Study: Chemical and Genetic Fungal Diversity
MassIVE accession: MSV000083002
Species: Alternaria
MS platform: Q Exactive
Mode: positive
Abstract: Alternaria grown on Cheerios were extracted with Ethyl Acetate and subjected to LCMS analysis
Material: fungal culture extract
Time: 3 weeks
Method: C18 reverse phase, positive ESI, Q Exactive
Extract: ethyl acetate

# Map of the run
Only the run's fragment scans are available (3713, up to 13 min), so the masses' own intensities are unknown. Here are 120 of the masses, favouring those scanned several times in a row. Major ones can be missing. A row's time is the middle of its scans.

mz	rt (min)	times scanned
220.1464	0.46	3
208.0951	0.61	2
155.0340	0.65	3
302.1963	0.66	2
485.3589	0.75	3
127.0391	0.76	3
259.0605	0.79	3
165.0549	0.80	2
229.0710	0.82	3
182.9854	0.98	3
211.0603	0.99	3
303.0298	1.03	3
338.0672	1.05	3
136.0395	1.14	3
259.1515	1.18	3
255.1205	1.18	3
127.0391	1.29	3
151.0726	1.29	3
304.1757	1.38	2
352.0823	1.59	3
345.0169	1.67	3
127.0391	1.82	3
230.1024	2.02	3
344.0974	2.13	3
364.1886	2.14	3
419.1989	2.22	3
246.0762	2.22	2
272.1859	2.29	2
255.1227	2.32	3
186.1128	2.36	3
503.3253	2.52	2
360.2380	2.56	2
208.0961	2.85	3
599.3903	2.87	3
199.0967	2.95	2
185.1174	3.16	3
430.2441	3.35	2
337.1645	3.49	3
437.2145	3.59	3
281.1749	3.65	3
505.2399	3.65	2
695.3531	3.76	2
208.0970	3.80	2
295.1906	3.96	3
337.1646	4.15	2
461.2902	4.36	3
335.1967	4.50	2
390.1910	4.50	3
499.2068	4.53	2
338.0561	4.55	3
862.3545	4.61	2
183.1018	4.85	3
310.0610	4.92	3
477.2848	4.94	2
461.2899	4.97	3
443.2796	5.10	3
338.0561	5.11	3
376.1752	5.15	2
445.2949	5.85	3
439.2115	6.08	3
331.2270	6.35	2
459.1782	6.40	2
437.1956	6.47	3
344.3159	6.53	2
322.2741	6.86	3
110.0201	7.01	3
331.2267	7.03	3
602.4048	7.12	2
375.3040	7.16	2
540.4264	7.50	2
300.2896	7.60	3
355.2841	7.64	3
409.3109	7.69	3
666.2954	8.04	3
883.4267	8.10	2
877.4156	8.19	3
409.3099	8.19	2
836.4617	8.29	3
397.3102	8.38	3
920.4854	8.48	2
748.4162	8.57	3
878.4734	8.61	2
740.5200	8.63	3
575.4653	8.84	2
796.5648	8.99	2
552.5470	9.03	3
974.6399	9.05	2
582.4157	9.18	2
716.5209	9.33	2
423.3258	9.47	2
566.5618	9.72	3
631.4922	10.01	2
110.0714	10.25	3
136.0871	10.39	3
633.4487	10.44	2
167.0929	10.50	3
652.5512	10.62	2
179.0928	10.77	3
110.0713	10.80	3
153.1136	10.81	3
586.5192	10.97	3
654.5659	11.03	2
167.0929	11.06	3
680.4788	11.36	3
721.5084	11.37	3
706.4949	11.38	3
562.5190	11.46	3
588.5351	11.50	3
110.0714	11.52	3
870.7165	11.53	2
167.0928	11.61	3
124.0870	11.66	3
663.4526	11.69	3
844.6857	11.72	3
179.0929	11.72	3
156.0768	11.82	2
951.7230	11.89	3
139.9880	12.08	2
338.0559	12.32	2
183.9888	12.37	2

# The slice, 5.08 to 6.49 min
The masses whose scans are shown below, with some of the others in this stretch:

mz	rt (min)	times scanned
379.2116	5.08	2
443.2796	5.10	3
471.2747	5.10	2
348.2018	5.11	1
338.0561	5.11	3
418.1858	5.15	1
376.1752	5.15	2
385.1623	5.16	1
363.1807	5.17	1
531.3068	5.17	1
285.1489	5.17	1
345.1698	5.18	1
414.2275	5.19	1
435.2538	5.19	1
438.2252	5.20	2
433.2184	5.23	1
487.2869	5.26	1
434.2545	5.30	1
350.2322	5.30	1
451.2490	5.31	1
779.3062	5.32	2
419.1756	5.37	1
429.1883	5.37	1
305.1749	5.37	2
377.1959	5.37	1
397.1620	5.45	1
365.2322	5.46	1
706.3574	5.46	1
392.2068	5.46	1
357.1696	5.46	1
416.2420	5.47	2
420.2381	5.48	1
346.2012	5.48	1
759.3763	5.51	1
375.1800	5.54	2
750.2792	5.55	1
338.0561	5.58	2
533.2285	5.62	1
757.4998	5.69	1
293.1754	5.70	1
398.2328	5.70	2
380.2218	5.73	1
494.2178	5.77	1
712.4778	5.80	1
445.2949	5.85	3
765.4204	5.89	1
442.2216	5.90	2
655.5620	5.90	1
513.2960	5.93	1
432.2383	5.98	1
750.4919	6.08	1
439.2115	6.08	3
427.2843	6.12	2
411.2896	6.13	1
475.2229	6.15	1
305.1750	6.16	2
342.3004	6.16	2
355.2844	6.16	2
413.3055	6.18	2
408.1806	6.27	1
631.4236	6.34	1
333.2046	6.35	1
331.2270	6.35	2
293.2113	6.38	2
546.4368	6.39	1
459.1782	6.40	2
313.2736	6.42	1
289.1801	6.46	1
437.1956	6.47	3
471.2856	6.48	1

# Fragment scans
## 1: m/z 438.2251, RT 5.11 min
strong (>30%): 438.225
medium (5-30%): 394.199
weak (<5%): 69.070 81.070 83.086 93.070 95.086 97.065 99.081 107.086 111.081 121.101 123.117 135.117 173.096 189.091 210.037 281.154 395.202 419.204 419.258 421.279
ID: Likely formula C24H33NO5 ([M+Na]+, ion C24H33NNaO5+).
Peak assignments:
  438.225: precursor
  394.199: C22H29NNaO4+
  281.154: C19H21O2+
  210.037: C7H9NNaO5+
  189.091: C12H13O2+
  173.096: C12H13O+
  135.117: C10H15+
  123.117: C9H15+
  111.081: C7H11O+
  107.086: C8H11+
  99.081: C6H11O+
  97.065: C6H9O+
  95.086: C7H11+
  93.070: C7H9+
  83.086: C6H11+
  81.070: C6H9+
  69.070: C5H9+

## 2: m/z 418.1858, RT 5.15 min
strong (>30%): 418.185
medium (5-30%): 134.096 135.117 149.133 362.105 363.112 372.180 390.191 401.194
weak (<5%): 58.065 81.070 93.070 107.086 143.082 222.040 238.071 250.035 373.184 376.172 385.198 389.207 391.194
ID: Likely formula C22H27NO7 ([M+H]+, ion C22H28NO7+).
Peak assignments:
  418.185: precursor
  390.191: C21H28NO6+
  372.180: C21H26NO5+
  250.035: C11H8NO6+
  238.071: C11H12NO5+
  222.040: C10H8NO5+
  149.133: C11H17+
  135.117: C10H15+
  134.096: C9H12N+
  107.086: C8H11+
  93.070: C7H9+
  81.070: C6H9+
  58.065: C3H8N+
Candidates for C22H27NO7 [M+H]+, with the chance of each:
  CC1C=CC2CCCCC2C1c1cc(NC(CCC(=O)O)C(=O)O)c(C=O)c(=O)o1 34%
  not listed 66%

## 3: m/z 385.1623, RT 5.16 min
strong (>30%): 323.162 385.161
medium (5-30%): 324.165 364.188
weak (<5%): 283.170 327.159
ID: Likely formula C20H26O6 ([M+Na]+, ion C20H26NaO6+).
Peak assignments:
  385.161: precursor
  323.162: C19H24NaO3+

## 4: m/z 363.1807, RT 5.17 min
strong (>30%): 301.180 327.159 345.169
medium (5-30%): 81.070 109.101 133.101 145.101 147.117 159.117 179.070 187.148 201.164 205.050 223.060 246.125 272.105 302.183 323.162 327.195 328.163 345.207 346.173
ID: Comes out with scan 3, and the two masses fit one molecule, C20H26O6, as [M+Na]+ there and [M+H]+ here. That would make the ion C20H27O6+.
Peak assignments:
  345.169: C20H25O5+
  327.159: C20H23O4+
  301.180: C19H25O3+
  223.060: C11H11O5+
  205.050: C11H9O4+
  201.164: C15H21+
  187.148: C14H19+
  179.070: C10H11O3+
  159.117: C12H15+
  147.117: C11H15+
  145.101: C11H13+
  133.101: C10H13+
  109.101: C8H13+
  81.070: C6H9+

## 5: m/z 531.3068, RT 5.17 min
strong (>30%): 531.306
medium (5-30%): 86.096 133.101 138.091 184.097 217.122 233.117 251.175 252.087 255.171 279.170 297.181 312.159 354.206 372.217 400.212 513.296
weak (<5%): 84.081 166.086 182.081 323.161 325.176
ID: Likely formula C29H42N2O7 ([M+H]+, ion C29H43N2O7+).
Peak assignments:
  531.306: precursor
  513.296: C29H41N2O6+
  400.212: C23H30NO5+
  372.217: C22H30NO4+
  354.206: C22H28NO3+
  325.176: C16H25N2O5+
  323.161: C16H23N2O5+
  312.159: C19H22NO3+
  297.181: C15H25N2O4+
  279.170: C15H23N2O3+
  255.171: C13H23N2O3+
  252.087: C12H14NO5+
  251.175: C14H23N2O2+
  233.117: C14H17O3+
  217.122: C14H17O2+
  184.097: C9H14NO3+
  182.081: C9H12NO3+
  166.086: C9H12NO2+
  138.091: C8H12NO+
  133.101: C10H13+
  86.096: C5H12N+
  84.081: C5H10N+

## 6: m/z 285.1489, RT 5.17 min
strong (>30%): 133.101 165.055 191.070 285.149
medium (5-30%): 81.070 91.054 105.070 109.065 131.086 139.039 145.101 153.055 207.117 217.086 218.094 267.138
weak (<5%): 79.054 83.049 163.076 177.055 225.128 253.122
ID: Ion formula C18H21O3+; adduct and structure open.
Peak assignments:
  285.149: precursor
  267.138: C18H19O2+
  253.122: C17H17O2+
  225.128: C16H17O+
  218.094: C13H14O3+•
  217.086: C13H13O3+
  207.117: C16H15+
  191.070: C11H11O3+
  177.055: C10H9O3+
  165.055: C9H9O3+
  163.076: C10H11O2+
  153.055: C8H9O3+
  145.101: C11H13+
  139.039: C7H7O3+
  133.101: C10H13+
  131.086: C10H11+
  109.065: C7H9O+
  105.070: C8H9+
  91.054: C7H7+
  83.049: C5H7O+
  81.070: C6H9+
  79.054: C6H7+

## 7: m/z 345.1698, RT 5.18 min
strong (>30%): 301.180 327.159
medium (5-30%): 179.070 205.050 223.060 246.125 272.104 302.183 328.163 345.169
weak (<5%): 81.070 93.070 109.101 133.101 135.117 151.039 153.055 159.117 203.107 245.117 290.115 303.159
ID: Ion formula C20H25O5+; adduct and structure open.
Peak assignments:
  345.169: precursor
  327.159: C20H23O4+
  301.180: C19H25O3+
  272.104: C16H16O4+•
  245.117: C15H17O3+
  223.060: C11H11O5+
  205.050: C11H9O4+
  179.070: C10H11O3+
  153.055: C8H9O3+
  151.039: C8H7O3+
  133.101: C10H13+
  109.101: C8H13+
  93.070: C7H9+

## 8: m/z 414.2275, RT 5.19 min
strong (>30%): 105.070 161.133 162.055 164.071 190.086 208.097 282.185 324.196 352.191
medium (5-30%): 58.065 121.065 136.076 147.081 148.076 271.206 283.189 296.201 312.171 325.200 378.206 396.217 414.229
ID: Ion formula C24H32NO5+; adduct and structure open.
Peak assignments:
  414.229: precursor
  396.217: C24H30NO4+
  378.206: C24H28NO3+
  352.191: C22H26NO3+
  324.196: C21H26NO2+
  296.201: C20H26NO+
  282.185: C19H24NO+
  271.206: C19H27O+
  208.097: C11H14NO3+
  190.086: C11H12NO2+
  164.071: C9H10NO2+
  162.055: C9H8NO2+
  161.133: C12H17+
  148.076: C9H10NO+
  147.081: C10H11O+
  136.076: C8H10NO+
  121.065: C8H9O+
  105.070: C8H9+
  58.065: C3H8N+

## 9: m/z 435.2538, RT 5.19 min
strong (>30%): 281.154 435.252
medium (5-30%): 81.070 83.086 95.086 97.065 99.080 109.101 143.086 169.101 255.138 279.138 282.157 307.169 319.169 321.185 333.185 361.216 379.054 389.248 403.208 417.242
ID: Best ion formula, uncertain: C28H35O4+.
Peak assignments:
  435.252: precursor
  417.242: C28H33O3+
  389.248: C27H33O2+
  361.216: C25H29O2+
  333.185: C23H25O2+
  321.185: C22H25O2+
  319.169: C22H23O2+
  307.169: C21H23O2+
  281.154: C19H21O2+
  279.138: C19H19O2+
  255.138: C17H19O2+
  169.101: C13H13+
  143.086: C11H11+
  109.101: C8H13+
  99.080: C6H11O+
  97.065: C6H9O+
  95.086: C7H11+
  83.086: C6H11+
  81.070: C6H9+

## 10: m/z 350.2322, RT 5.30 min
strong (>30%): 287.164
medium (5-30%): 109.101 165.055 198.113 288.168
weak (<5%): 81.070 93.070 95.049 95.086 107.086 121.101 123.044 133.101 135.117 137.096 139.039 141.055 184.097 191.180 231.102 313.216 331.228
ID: Ion formula C20H32NO4+; adduct and structure open. Another ion of the same compound would help confirm this.
Peak assignments:
  287.164: C18H23O3+
  198.113: C10H16NO3+
  165.055: C9H9O3+
  135.117: C10H15+
  109.101: C8H13+
  81.070: C6H9+

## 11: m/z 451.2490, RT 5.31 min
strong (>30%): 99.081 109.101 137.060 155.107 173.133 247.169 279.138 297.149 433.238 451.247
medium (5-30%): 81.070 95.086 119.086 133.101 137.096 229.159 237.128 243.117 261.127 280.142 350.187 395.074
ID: Ion formula C28H35O5+; adduct and structure open.
Peak assignments:
  451.247: precursor
  433.238: C28H33O4+
  350.187: C23H26O3+•
  297.149: C19H21O3+
  279.138: C19H19O2+
  261.127: C19H17O+
  247.169: C16H23O2+
  243.117: C19H15+
  237.128: C17H17O+
  229.159: C16H21O+
  173.133: C13H17+
  155.107: C9H15O2+
  137.096: C9H13O+
  137.060: C8H9O2+
  133.101: C10H13+
  119.086: C9H11+
  109.101: C8H13+
  99.081: C6H11O+
  95.086: C7H11+
  81.070: C6H9+

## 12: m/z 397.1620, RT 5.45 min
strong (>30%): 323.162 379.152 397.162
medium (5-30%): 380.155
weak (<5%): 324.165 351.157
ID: Likely formula C21H26O6 ([M+Na]+, ion C21H26NaO6+).
Peak assignments:
  397.162: precursor
  379.152: C21H24NaO5+
  323.162: C19H24NaO3+
Candidates for C21H26O6 [M+Na]+, with the chance of each:
  Ganotheaecoloid F, CC1=C(CCC(=CC(=O)c2cc(O)ccc2O)C(=O)O)C(C)(C)C(O)CC1 16%
  Cochlearol O, CC1(C)C(O)CC=C2CC(CC(=O)c3cc(O)ccc3O)(C(=O)O)CCC21 5%
  not listed 79%

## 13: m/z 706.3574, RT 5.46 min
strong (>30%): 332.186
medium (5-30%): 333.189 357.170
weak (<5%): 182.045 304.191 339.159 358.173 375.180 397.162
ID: Formula: undetermined. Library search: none.

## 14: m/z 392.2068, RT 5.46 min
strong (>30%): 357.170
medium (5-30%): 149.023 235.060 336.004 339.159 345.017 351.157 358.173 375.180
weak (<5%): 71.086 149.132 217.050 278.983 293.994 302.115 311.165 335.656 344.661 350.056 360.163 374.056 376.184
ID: Appears at about the same time as scan 12, and together they fit one molecule, C21H26O6, as [M+Na]+ there and [M+NH4]+ here. So this ion is probably C21H30NO6+.
Peak assignments:
  375.180: C21H27O6+
  357.170: C21H25O5+
  339.159: C21H23O4+
  235.060: C12H11O5+
  149.023: C8H5O3+

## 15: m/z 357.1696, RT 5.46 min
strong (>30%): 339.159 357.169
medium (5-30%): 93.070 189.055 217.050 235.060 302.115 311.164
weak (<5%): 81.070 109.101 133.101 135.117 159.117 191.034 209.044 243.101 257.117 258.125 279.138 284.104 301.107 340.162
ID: Ion formula C21H25O5+; adduct and structure open.
Peak assignments:
  357.169: precursor
  339.159: C21H23O4+
  311.164: C20H23O3+
  302.115: C17H18O5+•
  301.107: C17H17O5+
  279.138: C19H19O2+
  258.125: C16H18O3+•
  257.117: C16H17O3+
  243.101: C15H15O3+
  235.060: C12H11O5+
  217.050: C12H9O4+
  209.044: C10H9O5+
  191.034: C10H7O4+
  189.055: C11H9O3+
  159.117: C12H15+
  135.117: C10H15+
  133.101: C10H13+
  109.101: C8H13+
  93.070: C7H9+
  81.070: C6H9+

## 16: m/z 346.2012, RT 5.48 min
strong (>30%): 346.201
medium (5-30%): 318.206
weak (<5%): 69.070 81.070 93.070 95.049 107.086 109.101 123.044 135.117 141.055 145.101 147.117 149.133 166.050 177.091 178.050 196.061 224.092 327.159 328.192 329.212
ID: Ion formula C20H28NO4+; adduct and structure open.
Peak assignments:
  346.201: precursor
  328.192: C20H26NO3+
  318.206: C19H28NO3+
  224.092: C11H14NO4+
  196.061: C9H10NO4+
  178.050: C9H8NO3+
  177.091: C11H13O2+
  166.050: C8H8NO3+
  149.133: C11H17+
  147.117: C11H15+
  145.101: C11H13+
  141.055: C7H9O3+
  135.117: C10H15+
  123.044: C7H7O2+
  109.101: C8H13+
  107.086: C8H11+
  95.049: C6H7O+
  93.070: C7H9+
  81.070: C6H9+
  69.070: C5H9+

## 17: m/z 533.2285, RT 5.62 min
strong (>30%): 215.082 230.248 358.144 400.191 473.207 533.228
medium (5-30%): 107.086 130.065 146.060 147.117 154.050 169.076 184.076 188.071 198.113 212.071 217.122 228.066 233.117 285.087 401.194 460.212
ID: Losses from the precursor: C2H4O2 to 473.207. Candidate ion formulas, none certain: C30H33N2O7+ 0.51. Top candidate: [M+H]+ of C30H32N2O7. Assuming C30H33N2O7+: fragments: 473.207 C28H29N2O5+, 460.212 C28H30NO5+, 400.191 C26H26NO3+, 358.144 C23H20NO3+, 285.087 C15H13N2O4+, 233.117 C14H17O3+, 228.066 C13H10NO3+, 217.122 C14H17O2+, 215.082 C12H11N2O2+, 212.071 C13H10NO2+, 198.113 C10H16NO3+, 188.071 C11H10NO2+, 184.076 C12H10NO+, 169.076 C11H9N2+, 154.050 C7H8NO3+, 147.117 C11H15+, 146.060 C9H8NO+, 130.065 C9H8N+, 107.086 C8H11+. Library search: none.

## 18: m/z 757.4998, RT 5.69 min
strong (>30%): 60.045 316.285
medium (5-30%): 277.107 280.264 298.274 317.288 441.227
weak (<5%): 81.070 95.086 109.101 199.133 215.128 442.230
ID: By mass alone: 60.045 C2H6NO+. Candidate ion formulas, none certain: C43H69N2O9+ 0.18. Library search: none.

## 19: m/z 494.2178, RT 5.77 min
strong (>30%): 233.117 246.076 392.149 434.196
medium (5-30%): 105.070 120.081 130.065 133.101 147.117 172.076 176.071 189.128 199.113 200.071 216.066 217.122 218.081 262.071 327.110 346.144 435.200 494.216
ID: Ion formula C28H32NO7+; adduct and structure open.
Peak assignments:
  494.216: precursor
  434.196: C26H28NO5+
  392.149: C23H22NO5+
  346.144: C22H20NO3+
  327.110: C18H17NO5+•
  262.071: C13H12NO5+
  246.076: C13H12NO4+
  233.117: C14H17O3+
  218.081: C12H12NO3+
  217.122: C14H17O2+
  216.066: C12H10NO3+
  200.071: C12H10NO2+
  199.113: C14H15O+
  189.128: C13H17O+
  176.071: C10H10NO2+
  172.076: C11H10NO+
  147.117: C11H15+
  133.101: C10H13+
  130.065: C9H8N+
  120.081: C8H10N+
  105.070: C8H9+

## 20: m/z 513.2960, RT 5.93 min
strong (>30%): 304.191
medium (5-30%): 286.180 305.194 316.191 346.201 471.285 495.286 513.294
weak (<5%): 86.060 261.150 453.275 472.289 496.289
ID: Ion formula C29H41N2O6+; adduct and structure open.
Peak assignments:
  513.294: precursor
  495.286: C29H39N2O5+
  471.285: C27H39N2O5+
  346.201: C20H28NO4+
  316.191: C19H26NO3+
  304.191: C18H26NO3+
  286.180: C18H24NO2+

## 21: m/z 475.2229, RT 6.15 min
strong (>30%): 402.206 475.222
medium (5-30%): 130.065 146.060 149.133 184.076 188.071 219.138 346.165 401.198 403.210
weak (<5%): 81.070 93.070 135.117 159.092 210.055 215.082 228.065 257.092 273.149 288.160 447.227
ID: Likely formula C28H30N2O5 ([M+H]+, ion C28H31N2O5+).
Peak assignments:
  475.222: precursor
  402.206: C26H28NO3+
  346.165: C19H24NO5+
  219.138: C14H19O2+
  188.071: C11H10NO2+
  184.076: C12H10NO+
  149.133: C11H17+
  146.060: C9H8NO+
  130.065: C9H8N+

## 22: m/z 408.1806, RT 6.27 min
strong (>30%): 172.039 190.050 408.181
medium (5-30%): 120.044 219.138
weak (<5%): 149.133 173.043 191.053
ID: Best ion formula, uncertain: C24H26NO5+.
Peak assignments:
  408.181: precursor
  219.138: C14H19O2+
  190.050: C10H8NO3+
  172.039: C10H6NO2+
  149.133: C11H17+
  120.044: C7H6NO+

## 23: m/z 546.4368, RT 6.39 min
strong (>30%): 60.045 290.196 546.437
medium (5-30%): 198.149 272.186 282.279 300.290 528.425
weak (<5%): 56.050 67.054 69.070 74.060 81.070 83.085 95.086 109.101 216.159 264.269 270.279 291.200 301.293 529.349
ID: Likely formula C30H59NO7 ([M+H]+, ion C30H60NO7+).
Peak assignments:
  546.437: precursor
  528.425: C30H58NO6+
  300.290: C18H38NO2+
  290.196: C14H28NO5+
  282.279: C18H36NO+
  272.186: C14H26NO4+
  270.279: C17H36NO+
  264.269: C18H34N+
  216.159: C11H22NO3+
  198.149: C11H20NO2+
  109.101: C8H13+
  95.086: C7H11+
  83.085: C6H11+
  81.070: C6H9+
  74.060: C3H8NO+
  67.054: C5H7+
  60.045: C2H6NO+
  56.050: C3H6N+

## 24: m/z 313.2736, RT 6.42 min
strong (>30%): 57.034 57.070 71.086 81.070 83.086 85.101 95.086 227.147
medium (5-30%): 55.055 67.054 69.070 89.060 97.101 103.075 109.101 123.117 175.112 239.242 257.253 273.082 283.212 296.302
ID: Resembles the [M+H-H2O]+ spectrum of MG 14:0 (m/z 285.2424); the precursor differs by +C2H4. (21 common, 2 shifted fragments) That gives C19H37O3+. Most simply C2H4 more (chain two carbons longer, or two methyls), position undetermined. Treat the relationship as a lead only.
Peak assignments:
  123.117: C9H15+
  109.101: C8H13+
  103.075: C5H11O2+
  97.101: C7H13+
  95.086: C7H11+
  85.101: C6H13+
  83.086: C6H11+
  81.070: C6H9+
  71.086: C5H11+
  69.070: C5H9+
  67.054: C5H7+
  57.070: C4H9+
  57.034: C3H5O+
  55.055: C4H7+

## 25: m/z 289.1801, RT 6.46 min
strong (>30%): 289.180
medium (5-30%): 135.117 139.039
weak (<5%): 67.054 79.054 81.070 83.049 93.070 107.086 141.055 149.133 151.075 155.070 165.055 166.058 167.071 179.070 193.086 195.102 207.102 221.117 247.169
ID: [M+H]+ of C18H24O3; a weak lead is prosolanapyrone I, CC=CC=CCCCCC=Cc1cc(OC)c(C)c(=O)o1 or something close to it.
Peak assignments:
  289.180: precursor
  247.169: C16H23O2+
  221.117: C13H17O3+
  207.102: C12H15O3+
  195.102: C11H15O3+
  193.086: C11H13O3+
  179.070: C10H11O3+
  167.071: C9H11O3+
  165.055: C9H9O3+
  155.070: C8H11O3+
  151.075: C9H11O2+
  149.133: C11H17+
  141.055: C7H9O3+
  139.039: C7H7O3+
  135.117: C10H15+
  107.086: C8H11+
  93.070: C7H9+
  83.049: C5H7O+
  81.070: C6H9+
  79.054: C6H7+
  67.054: C5H7+
Candidates for C18H24O3 [M+H]+, with the chance of each:
  prosolanapyrone I, CC=CC=CCCCCC=Cc1cc(OC)c(C)c(=O)o1 37%
  not listed 63%

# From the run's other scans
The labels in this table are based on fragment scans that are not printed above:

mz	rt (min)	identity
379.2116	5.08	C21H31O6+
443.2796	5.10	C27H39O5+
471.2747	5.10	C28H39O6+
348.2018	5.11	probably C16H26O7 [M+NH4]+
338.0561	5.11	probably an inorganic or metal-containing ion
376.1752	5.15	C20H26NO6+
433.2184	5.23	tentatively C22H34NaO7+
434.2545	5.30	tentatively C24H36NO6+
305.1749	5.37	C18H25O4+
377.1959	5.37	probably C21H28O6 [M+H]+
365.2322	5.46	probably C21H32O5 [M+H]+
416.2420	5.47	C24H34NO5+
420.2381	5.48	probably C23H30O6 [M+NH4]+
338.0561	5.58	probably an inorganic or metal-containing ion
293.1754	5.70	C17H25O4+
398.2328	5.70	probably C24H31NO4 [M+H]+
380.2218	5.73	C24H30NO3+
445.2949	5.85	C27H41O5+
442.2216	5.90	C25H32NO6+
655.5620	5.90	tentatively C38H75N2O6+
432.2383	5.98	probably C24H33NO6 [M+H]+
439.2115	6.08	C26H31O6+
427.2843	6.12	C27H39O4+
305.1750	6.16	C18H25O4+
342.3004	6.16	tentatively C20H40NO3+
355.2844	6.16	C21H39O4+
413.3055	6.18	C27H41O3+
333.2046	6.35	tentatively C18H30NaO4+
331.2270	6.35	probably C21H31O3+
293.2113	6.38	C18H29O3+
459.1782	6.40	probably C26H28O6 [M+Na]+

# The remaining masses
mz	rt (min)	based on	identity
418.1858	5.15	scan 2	probably C22H27NO7 [M+H]+
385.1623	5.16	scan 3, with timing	probably [M+Na]+ of the molecule that gives 363.1807 (C20H26O6)
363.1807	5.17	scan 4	probably C20H26O6 [M+H]+
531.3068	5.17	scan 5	probably C29H42N2O7 [M+H]+
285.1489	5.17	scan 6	C18H21O3+
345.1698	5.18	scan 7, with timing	probably [M+H-H2O]+ of the molecule that gives 363.1807 (C20H26O6)
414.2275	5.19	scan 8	C24H32NO5+
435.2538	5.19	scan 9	tentatively C28H35O4+
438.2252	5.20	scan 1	probably C24H33NO5 [M+Na]+
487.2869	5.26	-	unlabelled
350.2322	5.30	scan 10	probably C20H32NO4+
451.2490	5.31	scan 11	C28H35O5+
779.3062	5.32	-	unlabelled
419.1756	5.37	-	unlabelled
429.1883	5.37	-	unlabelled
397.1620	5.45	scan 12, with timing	probably [M+Na]+ of the molecule that gives 392.2068 (C21H26O6)
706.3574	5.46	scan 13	unlabelled
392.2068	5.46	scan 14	probably C21H26O6 [M+NH4]+
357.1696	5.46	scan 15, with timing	probably [M+H-H2O]+ of the molecule that gives 392.2068 (C21H26O6)
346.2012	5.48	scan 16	C20H28NO4+
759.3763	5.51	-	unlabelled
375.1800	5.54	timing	probably [M+H]+ of the molecule that gives 392.2068 (C21H26O6)
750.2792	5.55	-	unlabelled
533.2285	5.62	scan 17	unlabelled
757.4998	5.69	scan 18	unlabelled
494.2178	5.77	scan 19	C28H32NO7+
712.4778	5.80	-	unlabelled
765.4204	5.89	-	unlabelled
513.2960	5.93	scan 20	C29H41N2O6+
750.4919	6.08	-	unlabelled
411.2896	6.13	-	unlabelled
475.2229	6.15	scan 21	probably C28H30N2O5 [M+H]+
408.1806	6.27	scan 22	tentatively C24H26NO5+
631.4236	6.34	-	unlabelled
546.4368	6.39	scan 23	probably C30H59NO7 [M+H]+
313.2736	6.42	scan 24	C19H37O3+
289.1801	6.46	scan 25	tentatively prosolanapyrone I or an isomer, C18H24O3 [M+H]+
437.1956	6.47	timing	probably [M+H]+ of the molecule that gives 459.1782 (C26H28O6)
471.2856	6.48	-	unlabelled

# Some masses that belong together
- At 5.17 min, 3 masses probably come from one molecule, C20H26O6: 363.1807 [M+H]+, 385.1623 [M+Na]+ and 345.1698 [M+H-H2O]+.
- At 5.46 min, 4 masses probably come from one molecule, C21H26O6: 392.2068 [M+NH4]+, 375.1800 [M+H]+, 397.1620 [M+Na]+ and 357.1696 [M+H-H2O]+.
- At 6.40 min, 2 masses probably come from one molecule, C26H28O6: 459.1782 [M+Na]+ and 437.1956 [M+H]+.